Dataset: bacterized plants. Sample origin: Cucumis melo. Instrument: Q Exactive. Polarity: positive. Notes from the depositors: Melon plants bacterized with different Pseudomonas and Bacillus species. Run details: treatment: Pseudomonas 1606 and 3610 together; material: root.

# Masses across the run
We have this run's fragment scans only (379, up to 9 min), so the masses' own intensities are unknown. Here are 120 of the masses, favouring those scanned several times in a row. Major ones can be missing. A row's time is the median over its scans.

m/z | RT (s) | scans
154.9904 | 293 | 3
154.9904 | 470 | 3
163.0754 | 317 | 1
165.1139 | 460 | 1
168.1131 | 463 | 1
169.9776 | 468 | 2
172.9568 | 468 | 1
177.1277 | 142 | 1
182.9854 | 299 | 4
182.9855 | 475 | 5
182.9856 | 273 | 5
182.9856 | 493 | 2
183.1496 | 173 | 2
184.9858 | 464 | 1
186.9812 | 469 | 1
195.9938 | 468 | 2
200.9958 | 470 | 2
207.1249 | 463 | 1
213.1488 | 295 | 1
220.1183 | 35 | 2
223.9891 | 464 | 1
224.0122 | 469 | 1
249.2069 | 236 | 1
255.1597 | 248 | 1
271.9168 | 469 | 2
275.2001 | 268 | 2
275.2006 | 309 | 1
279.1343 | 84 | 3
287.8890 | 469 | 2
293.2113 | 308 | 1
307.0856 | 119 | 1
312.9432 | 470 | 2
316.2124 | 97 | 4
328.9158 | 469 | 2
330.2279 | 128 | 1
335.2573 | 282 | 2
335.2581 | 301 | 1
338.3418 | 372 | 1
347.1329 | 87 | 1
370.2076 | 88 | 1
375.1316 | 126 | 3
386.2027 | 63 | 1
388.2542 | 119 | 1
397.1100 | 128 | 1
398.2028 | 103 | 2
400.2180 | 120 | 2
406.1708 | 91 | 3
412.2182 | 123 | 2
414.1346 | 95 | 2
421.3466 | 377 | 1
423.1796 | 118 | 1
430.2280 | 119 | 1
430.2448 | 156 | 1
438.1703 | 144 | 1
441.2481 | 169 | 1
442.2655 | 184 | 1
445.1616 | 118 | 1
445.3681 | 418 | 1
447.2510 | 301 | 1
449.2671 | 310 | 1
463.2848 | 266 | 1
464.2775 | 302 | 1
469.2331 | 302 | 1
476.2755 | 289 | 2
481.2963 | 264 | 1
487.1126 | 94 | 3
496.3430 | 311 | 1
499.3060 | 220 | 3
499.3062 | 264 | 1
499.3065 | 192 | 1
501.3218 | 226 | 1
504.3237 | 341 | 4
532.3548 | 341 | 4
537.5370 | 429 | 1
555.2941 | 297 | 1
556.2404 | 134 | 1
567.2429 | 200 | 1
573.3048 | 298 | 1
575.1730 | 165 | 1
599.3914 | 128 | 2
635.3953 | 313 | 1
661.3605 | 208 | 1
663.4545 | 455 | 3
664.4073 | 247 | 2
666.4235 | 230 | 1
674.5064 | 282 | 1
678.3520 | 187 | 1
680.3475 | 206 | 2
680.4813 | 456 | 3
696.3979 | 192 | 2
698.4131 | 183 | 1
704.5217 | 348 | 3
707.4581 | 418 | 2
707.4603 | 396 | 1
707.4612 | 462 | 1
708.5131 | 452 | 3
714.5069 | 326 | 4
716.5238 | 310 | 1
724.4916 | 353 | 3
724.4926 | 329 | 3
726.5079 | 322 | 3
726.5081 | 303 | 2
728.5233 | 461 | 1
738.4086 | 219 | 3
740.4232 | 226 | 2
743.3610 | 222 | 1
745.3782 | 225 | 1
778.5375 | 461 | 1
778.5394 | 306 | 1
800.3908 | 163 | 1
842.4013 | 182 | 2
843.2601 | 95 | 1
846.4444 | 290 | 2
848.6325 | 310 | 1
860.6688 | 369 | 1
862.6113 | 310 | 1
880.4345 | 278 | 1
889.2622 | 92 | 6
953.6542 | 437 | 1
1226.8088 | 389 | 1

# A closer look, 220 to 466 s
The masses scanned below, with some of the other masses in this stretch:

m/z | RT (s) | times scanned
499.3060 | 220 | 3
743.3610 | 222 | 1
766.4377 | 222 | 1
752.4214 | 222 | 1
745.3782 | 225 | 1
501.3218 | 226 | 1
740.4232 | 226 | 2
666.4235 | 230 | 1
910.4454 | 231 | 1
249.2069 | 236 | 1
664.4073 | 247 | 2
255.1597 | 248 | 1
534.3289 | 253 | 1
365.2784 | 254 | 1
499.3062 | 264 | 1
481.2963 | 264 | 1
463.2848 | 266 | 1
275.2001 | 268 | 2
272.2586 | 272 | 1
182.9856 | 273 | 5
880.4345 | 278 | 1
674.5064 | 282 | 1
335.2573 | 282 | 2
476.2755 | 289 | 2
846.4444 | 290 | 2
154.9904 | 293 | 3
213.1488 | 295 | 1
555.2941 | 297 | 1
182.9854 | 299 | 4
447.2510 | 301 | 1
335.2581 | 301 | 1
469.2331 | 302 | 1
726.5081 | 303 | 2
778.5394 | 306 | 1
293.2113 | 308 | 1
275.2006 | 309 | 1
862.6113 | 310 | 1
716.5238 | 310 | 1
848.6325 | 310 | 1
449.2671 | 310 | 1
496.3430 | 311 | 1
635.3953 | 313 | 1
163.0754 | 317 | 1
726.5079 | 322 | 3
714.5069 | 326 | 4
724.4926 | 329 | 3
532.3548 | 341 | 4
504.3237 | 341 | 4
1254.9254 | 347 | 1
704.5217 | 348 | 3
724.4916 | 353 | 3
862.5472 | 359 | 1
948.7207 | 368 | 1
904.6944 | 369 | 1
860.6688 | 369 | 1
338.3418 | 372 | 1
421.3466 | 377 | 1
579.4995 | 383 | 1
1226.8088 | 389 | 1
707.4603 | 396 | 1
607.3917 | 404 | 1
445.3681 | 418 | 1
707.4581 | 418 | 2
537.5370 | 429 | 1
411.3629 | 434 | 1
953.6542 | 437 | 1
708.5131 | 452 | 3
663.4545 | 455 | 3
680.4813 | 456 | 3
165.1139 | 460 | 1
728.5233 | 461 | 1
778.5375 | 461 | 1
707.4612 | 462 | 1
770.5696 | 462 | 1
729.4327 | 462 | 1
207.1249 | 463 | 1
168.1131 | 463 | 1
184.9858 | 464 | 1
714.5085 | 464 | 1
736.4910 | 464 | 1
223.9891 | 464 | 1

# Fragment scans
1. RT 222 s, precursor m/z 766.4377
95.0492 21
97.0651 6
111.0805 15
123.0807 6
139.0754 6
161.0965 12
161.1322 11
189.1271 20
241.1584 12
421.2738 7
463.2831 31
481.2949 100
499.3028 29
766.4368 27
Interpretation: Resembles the [M+NH4]+ spectrum of Cucurbitacin B 2-O-beta-D-glucoside (CC(=O)OC(C)(C)C=CC(=O)C(C)(O)C1C(O)CC2(C)C3CC=C4C(CC(OC5OC(CO)C(O)C(O)C5O)C(=O)C4(C)C)C3(C)C(=O)CC12C, m/z 738.4059); the precursor differs by +C2H4. Likely C40H60O13, observed as [M+NH4]+. The link is tentative.
Peak assignments: 95.0492 C6H7O+; 97.0651 C6H9O+; 111.0805 C7H11O+; 123.0807 C8H11O+; 139.0754 C8H11O2+; 161.0965 C11H13O+; 161.1322 C12H17+; 189.1271 C13H17O+; 241.1584 C17H21O+; 421.2738 C28H37O3+; 481.2949 C30H41O5+; 766.4368 C40H64NO13+ precursor

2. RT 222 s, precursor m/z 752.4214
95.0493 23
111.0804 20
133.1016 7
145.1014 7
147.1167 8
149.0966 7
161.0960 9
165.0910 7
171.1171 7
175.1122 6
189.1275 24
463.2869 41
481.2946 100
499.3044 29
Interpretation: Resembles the [M+NH4]+ spectrum of Cucurbitacin B 2-O-beta-D-glucoside (CC(=O)OC(C)(C)C=CC(=O)C(C)(O)C1C(O)CC2(C)C3CC=C4C(CC(OC5OC(CO)C(O)C(O)C5O)C(=O)C4(C)C)C3(C)C(=O)CC12C, m/z 738.4059); the precursor differs by +CH2. Likely C39H58O13, observed as [M+NH4]+. The link is tentative.
Peak assignments: 95.0493 C6H7O+; 111.0804 C7H11O+; 133.1016 C10H13+; 145.1014 C11H13+; 147.1167 C11H15+; 149.0966 C10H13O+; 161.0960 C11H13O+; 171.1171 C13H15+; 175.1122 C12H15O+; 189.1275 C13H17O+; 481.2946 C30H41O5+; 499.3044 C30H43O6+

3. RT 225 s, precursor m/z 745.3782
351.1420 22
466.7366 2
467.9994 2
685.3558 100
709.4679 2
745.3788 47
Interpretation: The ion is C38H58NaO13+. Confidence 0.95.
Possible structures for C38H58O13 [M+Na]+ (probability): Arvenin II, CC(=O)OC(C)(C)CCC(=O)C(C)(O)C1C(O)CC2(C)C3CC=C4C(CC(OC5OC(CO)C(O)C(O)C5O)C(=O)C4(C)C)C3(C)C(=O)CC12C (31%); CC(=O)OC1CC2(C)C3CC=C4C(CC(OC5OC(CO)C(O)C(O)C5O)C(=O)C4(C)C)C3(C)C(=O)CC2(C)C1C(C)(O)C(=O)CCC(C)(C)O (in silico) (3%); CC(=O)OC(C)(C)CCC(=O)C(C)(O)C1C(OC2OC(CO)C(O)C(O)C2O)CC2(C)C3CC=C4C(CC(O)C(=O)C4(C)C)C3(C)C(=O)CC12C (in silico) (3%); something else (63%)
Peak assignments: 351.1420 C16H24NaO7+; 685.3558 C36H54NaO11+ (C2H4O2 lost); 745.3788 C38H58NaO13+ precursor

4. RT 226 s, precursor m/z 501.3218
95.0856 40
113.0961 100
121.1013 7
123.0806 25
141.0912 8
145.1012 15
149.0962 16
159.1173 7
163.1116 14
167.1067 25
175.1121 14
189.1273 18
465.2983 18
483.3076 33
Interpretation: The ion is C30H45O6+. Confidence 1.00. Likely class: Steroids and steroid derivatives.
Possible structures (probability): Cucurbitacin R, CC(C)(O)CCC(=O)C(C)(O)C1C(O)CC2(C)C3CC=C4C(CC(O)C(=O)C4(C)C)C3(C)C(=O)CC12C as [M+H-H2O]+ (19%); CC1(C)CCC(=O)C(C)(C2C(O)CC3(C)C4CC=C5C(CC(=O)C(O)C5(C)C)C4(C)C(=O)CC23C)O1 as [M+H]+ (4%); C=C(C)CCC(=O)C(C)(O)C1C(O)CC2(C)C3CC=C4C(CC(O)C(=O)C4(C)C)C3(C)C(=O)CC12C as [M+H]+ (in silico) (3%); something else (74%)
Peak assignments: 95.0856 C7H11+; 113.0961 C7H13O+; 121.1013 C9H13+; 123.0806 C8H11O+; 141.0912 C8H13O2+; 145.1012 C11H13+; 149.0962 C10H13O+; 159.1173 C12H15+; 163.1116 C11H15O+; 167.1067 C10H15O2+; 175.1121 C12H15O+; 189.1273 C13H17O+; 465.2983 C30H41O4+ (2 H2O lost)

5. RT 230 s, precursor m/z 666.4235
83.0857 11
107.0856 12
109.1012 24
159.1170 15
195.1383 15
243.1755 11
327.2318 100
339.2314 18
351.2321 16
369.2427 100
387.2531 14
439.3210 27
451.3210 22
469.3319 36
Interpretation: Ion C36H60NO10+, likely [M+NH4]+ of C36H56O10; structure open. Confidence 0.92.
Peak assignments: 83.0857 C6H11+; 107.0856 C8H11+; 109.1012 C8H13+; 159.1170 C12H15+; 195.1383 C12H19O2+; 243.1755 C17H23O+; 327.2318 C22H31O2+; 339.2314 C23H31O2+; 351.2321 C24H31O2+; 369.2427 C24H33O3+; 387.2531 C24H35O4+; 439.3210 C29H43O3+; 469.3319 C30H45O4+ (C6H15NO6 lost)

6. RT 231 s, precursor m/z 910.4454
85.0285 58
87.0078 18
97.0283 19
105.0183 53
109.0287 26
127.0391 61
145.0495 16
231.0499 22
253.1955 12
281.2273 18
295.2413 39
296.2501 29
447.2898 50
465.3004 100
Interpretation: Best ion formula, uncertain: C45H68NO18+. Confidence 0.69.
Peak assignments: 85.0285 C4H5O2+; 87.0078 C3H3O3+; 97.0283 C5H5O2+; 105.0183 C3H5O4+; 109.0287 C6H5O2+; 127.0391 C6H7O3+; 145.0495 C6H9O4+; 231.0499 C9H11O7+; 253.1955 C19H25+; 281.2273 C21H29+; 295.2413 C22H31+; 296.2501 C22H32+•; 447.2898 C30H39O3+; 465.3004 C30H41O4+

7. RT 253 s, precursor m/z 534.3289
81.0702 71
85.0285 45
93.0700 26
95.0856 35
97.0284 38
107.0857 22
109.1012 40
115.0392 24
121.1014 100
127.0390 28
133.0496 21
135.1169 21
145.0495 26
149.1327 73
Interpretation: Ion C26H48NO10+, likely [M+NH4]+ of C26H44O10; structure open. Confidence 1.00. Likely class: Prenol lipids.
Possible structures for C26H44O10 [M+NH4]+ (probability): CC1CCC(C(C)(C)OC2OC(COC3OCC(O)C(O)C3O)C(O)C(O)C2O)CC2=C1CCC2C (8%); C=CC(C)(CCC=C(C)CCC=C(C)C)OC1OC(COC2OCC(O)C(O)C2O)C(O)C(O)C1O (in silico) (4%); something else (88%)
Peak assignments: 81.0702 C6H9+; 85.0285 C4H5O2+; 93.0700 C7H9+; 95.0856 C7H11+; 97.0284 C5H5O2+; 107.0857 C8H11+; 109.1012 C8H13+; 115.0392 C5H7O3+; 121.1014 C9H13+; 127.0390 C6H7O3+; 133.0496 C5H9O4+; 135.1169 C10H15+; 145.0495 C6H9O4+; 149.1327 C11H17+

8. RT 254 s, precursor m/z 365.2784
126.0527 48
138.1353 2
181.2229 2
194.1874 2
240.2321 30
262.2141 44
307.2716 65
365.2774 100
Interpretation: [M+Na]+ of C19H38N2O3: Lauramidopropyl betaine, CCCCCCCCCCCC(=O)NCCC[N+](C)(C)CC(=O)[O-], or an isomer much like it. Confidence 0.94. Likely class: Carboxylic acids and derivatives.
Peak assignments: 126.0527 C4H9NNaO2+; 240.2321 C15H30NO+ (C4H8NNaO2 lost); 262.2141 C15H29NNaO+ (C4H9NO2 lost); 307.2716 C17H36N2NaO+ (C2H2O2 lost); 365.2774 C19H38N2NaO3+ precursor

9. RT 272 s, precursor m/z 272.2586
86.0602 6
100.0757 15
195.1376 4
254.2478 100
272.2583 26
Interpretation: Ion C16H34NO2+, likely [M+H]+ of C16H33NO2; structure open. Confidence 0.81.
Possible structures for C16H33NO2 [M+H]+ (probability): CCCCCCCCCCCCN1CCOC(O)C1 (in silico) (11%); something else (89%)
Peak assignments: 86.0602 C4H8NO+ (C12H26O lost); 100.0757 C5H10NO+ (C11H24O lost); 254.2478 C16H32NO+ (H2O lost); 272.2583 C16H34NO2+ precursor

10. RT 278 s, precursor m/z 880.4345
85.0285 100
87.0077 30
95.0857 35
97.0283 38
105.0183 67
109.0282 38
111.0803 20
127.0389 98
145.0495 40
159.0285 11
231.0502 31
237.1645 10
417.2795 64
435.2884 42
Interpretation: Low-mass fragments fit 105.0183 C3H5O4+, 95.0857 C7H11+, 87.0077 C3H3O3+, 85.0285 C4H5O2+.

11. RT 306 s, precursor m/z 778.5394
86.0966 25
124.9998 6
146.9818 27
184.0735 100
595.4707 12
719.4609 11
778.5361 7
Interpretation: The ion is C42H78NNaO8P+. Confidence 0.97. Likely class: Glycerophospholipids.
Peak assignments: 86.0966 C5H12N+; 146.9818 C2H5NaO4P+; 719.4609 C39H69NaO8P+ (C3H9N lost); 778.5361 C42H78NNaO8P+ precursor

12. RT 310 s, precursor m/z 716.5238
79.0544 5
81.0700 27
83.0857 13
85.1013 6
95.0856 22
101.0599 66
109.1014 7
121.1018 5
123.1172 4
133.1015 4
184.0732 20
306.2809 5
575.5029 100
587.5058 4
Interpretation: The ion is C39H75NO8P+. A better scan would help confirm this. Confidence 0.97.
Peak assignments: 79.0544 C6H7+; 81.0700 C6H9+; 83.0857 C6H11+; 85.1013 C6H13+; 95.0856 C7H11+; 101.0599 C5H9O2+; 109.1014 C8H13+; 121.1018 C9H13+; 184.0732 C5H15NO4P+; 306.2809 C20H36NO+; 575.5029 C37H67O4+ (C2H8NO4P lost); 587.5058 C38H67O4+

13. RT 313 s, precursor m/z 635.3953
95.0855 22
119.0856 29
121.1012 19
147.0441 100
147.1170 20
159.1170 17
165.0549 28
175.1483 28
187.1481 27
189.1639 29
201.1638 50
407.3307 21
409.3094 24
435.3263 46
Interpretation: Ion C39H55O7+, likely [M+H]+ of C39H54O7; structure open. Confidence 0.99.
Peak assignments: 95.0855 C7H11+; 119.0856 C9H11+; 121.1012 C9H13+; 147.0441 C9H7O2+; 147.1170 C11H15+; 159.1170 C12H15+; 165.0549 C9H9O3+; 175.1483 C13H19+; 187.1481 C14H19+; 189.1639 C14H21+; 201.1638 C15H21+; 407.3307 C29H43O+; 409.3094 C28H41O2+; 435.3263 C30H43O2+

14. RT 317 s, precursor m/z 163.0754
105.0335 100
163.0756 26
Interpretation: Ion C10H11O2+, likely [M+H]+ of C10H10O2; structure open. Confidence 0.95.
Possible structures for C10H10O2 [M+H]+ (probability): Allyl benzoate, C=CCOC(=O)c1ccccc1 (32%); Benzoylacetone, CC(=O)CC(=O)c1ccccc1 (23%); 1-(7-methoxycyclohepta-1,3,4,6-tetraen-1-yl)ethanone, COC1=CC=C=CC=C1C(C)=O (15%); something else (30%)
Peak assignments: 105.0335 C7H5O+ (C3H6O lost); 163.0756 C10H11O2+ precursor

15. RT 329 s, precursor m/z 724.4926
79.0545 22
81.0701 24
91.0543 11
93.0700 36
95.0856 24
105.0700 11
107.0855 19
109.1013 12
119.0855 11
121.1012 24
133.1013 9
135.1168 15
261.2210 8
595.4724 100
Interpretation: The ion is C38H72NNaO8P+. Another ion of the same compound would help confirm this. Confidence 0.92.
Peak assignments: 79.0545 C6H7+; 81.0701 C6H9+; 91.0543 C7H7+; 93.0700 C7H9+; 95.0856 C7H11+; 105.0700 C8H9+; 107.0855 C8H11+; 109.1013 C8H13+; 119.0855 C9H11+; 121.1012 C9H13+; 133.1013 C10H13+; 135.1168 C10H15+; 261.2210 C18H29O+

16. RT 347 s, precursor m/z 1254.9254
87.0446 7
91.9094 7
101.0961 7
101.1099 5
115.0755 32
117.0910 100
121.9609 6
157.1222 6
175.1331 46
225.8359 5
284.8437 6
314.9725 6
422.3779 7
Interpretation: [M+NH4]+ of C63H128O22, probably CC(O)COC(C)COC(C)COC(C)COC(C)COC(C)COC(C)COC(C)COC(C)COC(C)COC(C)COC(C)COC(C)COC(C)COC(C)COC(C)COC(C)COC(C)COC(C)COC(C)COC(C)CO. Confidence 0.74.
Possible structures for C63H128O22 [M+NH4]+ (probability): CC(O)COC(C)COC(C)COC(C)COC(C)COC(C)COC(C)COC(C)COC(C)COC(C)COC(C)COC(C)COC(C)COC(C)COC(C)COC(C)COC(C)COC(C)COC(C)COC(C)COC(C)CO (74%); something else (26%)
Peak assignments: 87.0446 C4H7O2+; 101.0961 C6H13O+; 115.0755 C6H11O2+; 117.0910 C6H13O2+; 157.1222 C9H17O2+; 175.1331 C9H19O3+; 422.3779 C30H48N+

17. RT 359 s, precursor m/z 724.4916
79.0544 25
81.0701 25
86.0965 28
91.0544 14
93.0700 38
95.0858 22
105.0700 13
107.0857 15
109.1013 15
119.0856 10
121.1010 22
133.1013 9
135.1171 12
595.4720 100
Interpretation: The ion is C38H72NNaO8P+. Another ion of the same compound would help confirm this. Confidence 0.92.
Peak assignments: 79.0544 C6H7+; 81.0701 C6H9+; 86.0965 C5H12N+; 91.0544 C7H7+; 93.0700 C7H9+; 95.0858 C7H11+; 105.0700 C8H9+; 107.0857 C8H11+; 109.1013 C8H13+; 119.0856 C9H11+; 121.1010 C9H13+; 133.1013 C10H13+; 135.1171 C10H15+

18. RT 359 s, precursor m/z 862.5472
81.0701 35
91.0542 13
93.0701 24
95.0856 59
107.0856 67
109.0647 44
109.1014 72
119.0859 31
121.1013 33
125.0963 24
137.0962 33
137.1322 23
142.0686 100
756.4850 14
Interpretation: Low-mass fragments fit 137.1322 C10H17+, 137.0962 C9H13O+, 125.0963 C8H13O+, 121.1013 C9H13+, 119.0859 C9H11+, 109.1014 C8H13+, 107.0856 C8H11+, 95.0856 C7H11+, 93.0701 C7H9+, 91.0542 C7H7+, 81.0701 C6H9+.

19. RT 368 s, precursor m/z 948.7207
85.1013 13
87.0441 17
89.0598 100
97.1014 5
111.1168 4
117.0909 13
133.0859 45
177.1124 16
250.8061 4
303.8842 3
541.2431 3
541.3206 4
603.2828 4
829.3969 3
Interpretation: Ion C48H102NO16+, likely [M+NH4]+ of C48H98O16; structure open. Confidence 0.88.
Possible structures for C48H98O16 [M+NH4]+ (probability): CCCCCCCCCCCCCCCCCCOCCOCCOCCOCCOCCOCCOCCOCCOCCOCCOCCOCCOCCOCCOCCO (48%); something else (52%)
Peak assignments: 85.1013 C6H13+; 87.0441 C4H7O2+; 89.0598 C4H9O2+; 97.1014 C7H13+; 117.0909 C6H13O2+; 133.0859 C6H13O3+; 177.1124 C8H17O4+

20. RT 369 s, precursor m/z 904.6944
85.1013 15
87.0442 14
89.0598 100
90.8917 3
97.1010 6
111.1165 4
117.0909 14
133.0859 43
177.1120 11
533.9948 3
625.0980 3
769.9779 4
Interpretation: Ion C46H98NO15+, likely [M+NH4]+ of C46H94O15; structure open. Confidence 0.87.
Possible structures for C46H94O15 [M+NH4]+ (probability): CCCCCCCCCCCCCCCCCCOCCOCCOCCOCCOCCOCCOCCOCCOCCOCCOCCOCCOCCOCCO (48%); something else (52%)
Peak assignments: 85.1013 C6H13+; 87.0442 C4H7O2+; 89.0598 C4H9O2+; 97.1010 C7H13+; 111.1165 C8H15+; 117.0909 C6H13O2+; 133.0859 C6H13O3+; 177.1120 C8H17O4+

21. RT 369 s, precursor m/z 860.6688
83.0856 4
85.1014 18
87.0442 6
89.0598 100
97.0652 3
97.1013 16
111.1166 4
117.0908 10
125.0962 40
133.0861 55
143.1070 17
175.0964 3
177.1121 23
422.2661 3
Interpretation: [M+NH4]+ of C44H90O14; a weak lead is CCCCCCCCCCCCCCCCCCOCCOCCOCCOCCOCCOCCOCCOCCOCCOCCOCCOCCOCCO or something close to it. Confidence 0.58. Likely class: Organooxygen compounds.
Peak assignments: 83.0856 C6H11+; 85.1014 C6H13+; 87.0442 C4H7O2+; 89.0598 C4H9O2+; 97.1013 C7H13+; 111.1166 C8H15+; 117.0908 C6H13O2+; 125.0962 C8H13O+; 133.0861 C6H13O3+; 143.1070 C8H15O2+; 177.1121 C8H17O4+

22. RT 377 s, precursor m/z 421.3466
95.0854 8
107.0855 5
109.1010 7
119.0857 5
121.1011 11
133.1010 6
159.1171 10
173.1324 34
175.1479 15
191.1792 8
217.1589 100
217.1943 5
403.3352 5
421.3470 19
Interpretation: The ion is C30H45O+. Confidence 0.99.
Peak assignments: 95.0854 C7H11+; 107.0855 C8H11+; 109.1010 C8H13+; 119.0857 C9H11+; 121.1011 C9H13+; 133.1010 C10H13+; 159.1171 C12H15+; 173.1324 C13H17+; 175.1479 C13H19+; 191.1792 C14H23+; 217.1589 C15H21O+; 217.1943 C16H25+; 403.3352 C30H43+ (H2O lost); 421.3470 C30H45O+ precursor

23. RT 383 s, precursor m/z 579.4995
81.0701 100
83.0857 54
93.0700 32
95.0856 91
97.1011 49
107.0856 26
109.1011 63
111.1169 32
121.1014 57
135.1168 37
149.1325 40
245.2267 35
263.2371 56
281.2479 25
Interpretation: The ion is C36H67O5+. Another ion of the same compound would help confirm this. Confidence 0.92.
Peak assignments: 81.0701 C6H9+; 83.0857 C6H11+; 93.0700 C7H9+; 95.0856 C7H11+; 97.1011 C7H13+; 107.0856 C8H11+; 109.1011 C8H13+; 111.1169 C8H15+; 121.1014 C9H13+; 135.1168 C10H15+; 149.1325 C11H17+; 245.2267 C18H29+; 263.2371 C18H31O+; 281.2479 C18H33O2+

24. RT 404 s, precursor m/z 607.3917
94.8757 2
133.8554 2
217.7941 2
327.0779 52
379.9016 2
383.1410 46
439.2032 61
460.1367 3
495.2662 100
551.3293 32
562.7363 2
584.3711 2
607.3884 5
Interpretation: Ion C38H56O4P+, likely [M+H]+ of C38H55O4P; structure open. Confidence 0.96. Likely class: Organic phosphoric acids and derivatives.
Possible structures for C38H55O4P [M+H]+ (probability): CC(C)(C)c1ccc(OP(=O)(Oc2ccc(C(C)(C)C)cc2C(C)(C)C)Oc2ccc(C(C)(C)C)cc2C(C)(C)C)cc1 (in silico) (15%); (2-tert-butylphenyl) bis(2,4-ditert-butylphenyl) phosphate, CC(C)(C)c1ccc(OP(=O)(Oc2ccccc2C(C)(C)C)Oc2ccc(C(C)(C)C)cc2C(C)(C)C)c(C(C)(C)C)c1 (14%); something else (71%)
Peak assignments: 327.0779 C18H16O4P+; 383.1410 C22H24O4P+; 439.2032 C26H32O4P+ (C12H24 lost); 495.2662 C30H40O4P+ (C8H16 lost); 551.3293 C34H48O4P+ (C4H8 lost); 607.3884 C38H56O4P+ precursor

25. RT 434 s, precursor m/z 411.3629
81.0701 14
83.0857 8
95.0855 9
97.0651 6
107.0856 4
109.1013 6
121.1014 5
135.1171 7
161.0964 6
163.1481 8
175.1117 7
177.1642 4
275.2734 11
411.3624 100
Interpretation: Ion C29H47O+, likely [M+H]+ of C29H46O; structure open. Confidence 0.81. Likely class: Steroids and steroid derivatives.
Possible structures for C29H46O [M+H]+ (probability): Stigmasta-4,6-dien-3-one, CCC(CCC(C)C1CCC2C3C=CC4=CC(=O)CCC4(C)C3CCC12C)C(C)C (40%); Stigmasta-3,5-dien-7-one, CCC(CCC(C)C1CCC2C3C(=O)C=C4C=CCCC4(C)C3CCC12C)C(C)C (6%); CCC(CCC(C)C1CCC2C3CC(=O)C4=CC=CCC4(C)C3CCC12C)C(C)C (4%); something else (50%)
Peak assignments: 81.0701 C6H9+; 83.0857 C6H11+; 95.0855 C7H11+; 97.0651 C6H9O+; 107.0856 C8H11+; 109.1013 C8H13+; 121.1014 C9H13+; 135.1171 C10H15+; 161.0964 C11H13O+; 163.1481 C12H19+; 175.1117 C12H15O+; 177.1642 C13H21+; 275.2734 C20H35+ (C9H12O lost); 411.3624 C29H47O+ precursor

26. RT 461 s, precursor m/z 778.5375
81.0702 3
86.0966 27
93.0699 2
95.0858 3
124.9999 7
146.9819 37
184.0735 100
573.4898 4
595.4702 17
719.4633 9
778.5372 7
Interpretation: The ion is C42H78NNaO8P+. Confidence 0.97.
Peak assignments: 86.0966 C5H12N+; 146.9819 C2H5NaO4P+; 573.4898 C37H65O4+; 719.4633 C39H69NaO8P+ (C3H9N lost); 778.5372 C42H78NNaO8P+ precursor

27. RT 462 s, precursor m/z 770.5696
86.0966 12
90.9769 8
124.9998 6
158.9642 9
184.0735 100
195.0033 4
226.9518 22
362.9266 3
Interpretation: Level 4: C43H81NO8P+.
Peak assignments: 86.0966 C5H12N+; 124.9998 C2H6O4P+; 184.0735 C5H15NO4P+

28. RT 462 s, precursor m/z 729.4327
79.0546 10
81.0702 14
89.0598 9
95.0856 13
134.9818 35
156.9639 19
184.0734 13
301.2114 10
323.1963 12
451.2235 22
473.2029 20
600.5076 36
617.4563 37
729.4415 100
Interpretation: Low-mass fragments fit 95.0856 C7H11+, 89.0598 C4H9O2+, 81.0702 C6H9+, 79.0546 C6H7+. Commonly read as 89.0598 (polyethylene glycol unit), though other structures fit.

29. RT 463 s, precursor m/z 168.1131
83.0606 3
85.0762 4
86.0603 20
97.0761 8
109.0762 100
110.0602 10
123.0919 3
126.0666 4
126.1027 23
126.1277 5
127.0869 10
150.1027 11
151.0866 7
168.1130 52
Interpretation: Ion C8H14N3O+, likely [M+H]+ of C8H13N3O; structure open. Confidence 0.73.
Peak assignments: 85.0762 C4H9N2+ (C4H5NO lost); 86.0603 C4H8NO+ (C4H6N2 lost); 97.0761 C5H9N2+ (C3H5NO lost); 109.0762 C6H9N2+ (C2H5NO lost); 110.0602 C6H8NO+ (C2H6N2 lost); 126.1027 C6H12N3+ (C2H2O lost); 127.0869 C6H11N2O+ (C2H3N lost); 150.1027 C8H12N3+ (H2O lost); 151.0866 C8H11N2O+ (NH3 lost); 168.1130 C8H14N3O+ precursor

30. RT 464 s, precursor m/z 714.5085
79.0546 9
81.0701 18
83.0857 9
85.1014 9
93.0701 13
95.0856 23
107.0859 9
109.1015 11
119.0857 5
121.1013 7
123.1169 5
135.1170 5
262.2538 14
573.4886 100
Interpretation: phosphatidylethanolamine; PE 34:3; C39H72NO8P; [M+H]+.
Peak assignments: 79.0546 C6H7+; 81.0701 C6H9+; 83.0857 C6H11+; 85.1014 C6H13+; 93.0701 C7H9+; 95.0856 C7H11+; 107.0859 C8H11+; 109.1015 C8H13+; 119.0857 C9H11+; 121.1013 C9H13+; 123.1169 C9H15+; 135.1170 C10H15+; 262.2538 C18H32N+; 573.4886 C37H65O4+ (C2H8NO4P lost)

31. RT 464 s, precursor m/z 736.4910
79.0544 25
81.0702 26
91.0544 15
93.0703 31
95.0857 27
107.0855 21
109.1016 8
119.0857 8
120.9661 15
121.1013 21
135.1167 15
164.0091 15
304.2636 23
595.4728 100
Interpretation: Elutes with scan 30, and together they fit one molecule, C39H72NO8P, as [M+H]+ there and [M+Na]+ here. Without that clue: Fragments are those of a phosphatidylethanolamine. Mass fits PE 36:6, C41H70NO8P, as [M+H]+.
Peak assignments: 79.0544 C6H7+; 81.0702 C6H9+; 91.0544 C7H7+; 93.0703 C7H9+; 95.0857 C7H11+; 107.0855 C8H11+; 109.1016 C8H13+; 119.0857 C9H11+; 121.1013 C9H13+; 135.1167 C10H15+; 304.2636 C20H34NO+; 595.4728 C39H63O4+ (C2H8NO4P lost)

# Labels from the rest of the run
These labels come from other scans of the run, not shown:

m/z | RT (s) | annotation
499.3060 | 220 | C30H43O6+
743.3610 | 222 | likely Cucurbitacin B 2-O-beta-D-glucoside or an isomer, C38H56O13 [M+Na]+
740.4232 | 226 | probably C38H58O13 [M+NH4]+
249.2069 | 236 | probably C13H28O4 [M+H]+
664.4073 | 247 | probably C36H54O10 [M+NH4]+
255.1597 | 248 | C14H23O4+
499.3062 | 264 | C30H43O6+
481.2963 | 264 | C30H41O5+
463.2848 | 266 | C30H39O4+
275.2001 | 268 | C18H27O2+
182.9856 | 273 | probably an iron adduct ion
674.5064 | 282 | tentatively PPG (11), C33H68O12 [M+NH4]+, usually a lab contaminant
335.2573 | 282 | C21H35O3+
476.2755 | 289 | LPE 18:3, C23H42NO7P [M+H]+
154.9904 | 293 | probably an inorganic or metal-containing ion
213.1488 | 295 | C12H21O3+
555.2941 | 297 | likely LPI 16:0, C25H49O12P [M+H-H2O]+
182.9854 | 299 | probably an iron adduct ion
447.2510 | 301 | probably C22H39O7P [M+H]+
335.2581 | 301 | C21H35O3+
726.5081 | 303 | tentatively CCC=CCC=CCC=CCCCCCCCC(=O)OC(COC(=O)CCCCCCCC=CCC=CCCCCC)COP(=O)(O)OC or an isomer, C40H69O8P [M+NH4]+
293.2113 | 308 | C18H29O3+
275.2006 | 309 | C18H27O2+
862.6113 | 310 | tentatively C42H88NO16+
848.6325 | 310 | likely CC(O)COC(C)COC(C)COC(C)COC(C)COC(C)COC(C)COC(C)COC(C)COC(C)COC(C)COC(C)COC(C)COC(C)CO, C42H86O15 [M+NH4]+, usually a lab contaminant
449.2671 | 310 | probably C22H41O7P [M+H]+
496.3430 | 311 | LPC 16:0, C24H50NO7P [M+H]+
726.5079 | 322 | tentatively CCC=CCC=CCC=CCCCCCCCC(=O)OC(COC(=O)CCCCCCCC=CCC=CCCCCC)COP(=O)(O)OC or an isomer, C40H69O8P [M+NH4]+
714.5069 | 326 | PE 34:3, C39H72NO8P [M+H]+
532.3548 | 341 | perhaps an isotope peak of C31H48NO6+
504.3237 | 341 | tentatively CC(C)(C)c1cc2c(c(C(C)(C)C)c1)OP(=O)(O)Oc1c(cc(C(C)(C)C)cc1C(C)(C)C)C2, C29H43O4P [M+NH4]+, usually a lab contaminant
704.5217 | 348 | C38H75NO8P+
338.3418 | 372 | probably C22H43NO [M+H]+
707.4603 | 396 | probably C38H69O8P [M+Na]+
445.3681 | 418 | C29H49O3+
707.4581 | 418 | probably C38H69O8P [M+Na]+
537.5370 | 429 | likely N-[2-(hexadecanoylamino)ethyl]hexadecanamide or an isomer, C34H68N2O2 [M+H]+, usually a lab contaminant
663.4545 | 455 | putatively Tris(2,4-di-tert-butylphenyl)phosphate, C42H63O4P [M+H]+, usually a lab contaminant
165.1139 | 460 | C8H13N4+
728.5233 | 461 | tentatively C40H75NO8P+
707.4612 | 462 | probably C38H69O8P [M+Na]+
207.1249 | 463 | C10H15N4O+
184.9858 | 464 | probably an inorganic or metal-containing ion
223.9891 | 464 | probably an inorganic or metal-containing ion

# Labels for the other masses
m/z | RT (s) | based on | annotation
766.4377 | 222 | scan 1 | probably C40H60O13 [M+NH4]+
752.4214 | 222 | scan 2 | probably C39H58O13 [M+NH4]+
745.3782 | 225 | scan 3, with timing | probably [M+Na]+ of the molecule that gives 740.4232 (C38H58O13)
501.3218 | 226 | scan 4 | C30H45O6+
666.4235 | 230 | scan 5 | probably C36H56O10 [M+NH4]+
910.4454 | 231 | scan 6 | tentatively C45H68NO18+
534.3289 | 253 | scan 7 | probably C26H44O10 [M+NH4]+
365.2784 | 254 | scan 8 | Lauramidopropyl betaine or an isomer, C19H38N2O3 [M+Na]+, usually a lab contaminant
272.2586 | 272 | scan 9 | probably C16H33NO2 [M+H]+
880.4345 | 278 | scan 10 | no label
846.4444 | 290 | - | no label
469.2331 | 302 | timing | probably [M+Na]+ of the molecule that gives 447.2510 (C22H39O7P)
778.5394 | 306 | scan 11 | C42H78NNaO8P+
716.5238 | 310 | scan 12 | probably C39H75NO8P+
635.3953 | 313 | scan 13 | probably C39H54O7 [M+H]+
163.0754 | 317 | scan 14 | probably C10H10O2 [M+H]+
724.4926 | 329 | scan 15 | probably C38H72NNaO8P+
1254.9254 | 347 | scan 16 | likely CC(O)COC(C)COC(C)COC(C)COC(C)COC(C)COC(C)COC(C)COC(C)COC(C)COC(C)COC(C)COC(C)COC(C)COC(C)COC(C)COC(C)COC(C)COC(C)COC(C)COC(C)CO, C63H128O22 [M+NH4]+, usually a lab contaminant
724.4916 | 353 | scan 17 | probably C38H72NNaO8P+
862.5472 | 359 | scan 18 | no label
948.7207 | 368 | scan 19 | probably C48H98O16 [M+NH4]+
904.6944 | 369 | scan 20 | probably C46H94O15 [M+NH4]+
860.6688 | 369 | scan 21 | tentatively CCCCCCCCCCCCCCCCCCOCCOCCOCCOCCOCCOCCOCCOCCOCCOCCOCCOCCOCCO or an isomer, C44H90O14 [M+NH4]+, usually a lab contaminant
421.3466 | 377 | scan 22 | C30H45O+
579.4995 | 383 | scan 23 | probably C36H67O5+
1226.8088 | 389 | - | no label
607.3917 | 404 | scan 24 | probably C38H55O4P [M+H]+
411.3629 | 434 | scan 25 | probably C29H46O [M+H]+
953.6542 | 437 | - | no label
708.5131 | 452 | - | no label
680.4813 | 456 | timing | probably [M+NH4]+ of the molecule that gives 663.4545 (putatively Tris(2,4-di-tert-butylphenyl)phosphate), usually a lab contaminant
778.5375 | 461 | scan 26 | C42H78NNaO8P+
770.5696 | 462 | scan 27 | C43H81NO8P+
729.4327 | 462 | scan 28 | no label
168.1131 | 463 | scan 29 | probably C8H13N3O [M+H]+
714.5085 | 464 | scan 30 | PE 34:3, C39H72NO8P [M+H]+
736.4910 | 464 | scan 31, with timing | PE 36:6, C41H70NO8P [M+H]+, though it may just be [M+Na]+ of the molecule that gives 714.5085 (PE 34:3)

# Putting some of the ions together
- At 226 s, 2 masses probably come from one molecule, C38H58O13: 740.4232 [M+NH4]+ and 745.3782 [M+Na]+.
- At 301 s, 2 masses probably come from one molecule, C22H39O7P: 447.2510 [M+H]+ and 469.2331 [M+Na]+.
- At 455 s, 2 masses probably come from one molecule, putatively Tris(2,4-di-tert-butylphenyl)phosphate (C42H63O4P), usually a lab contaminant: 663.4545 [M+H]+ and 680.4813 [M+NH4]+.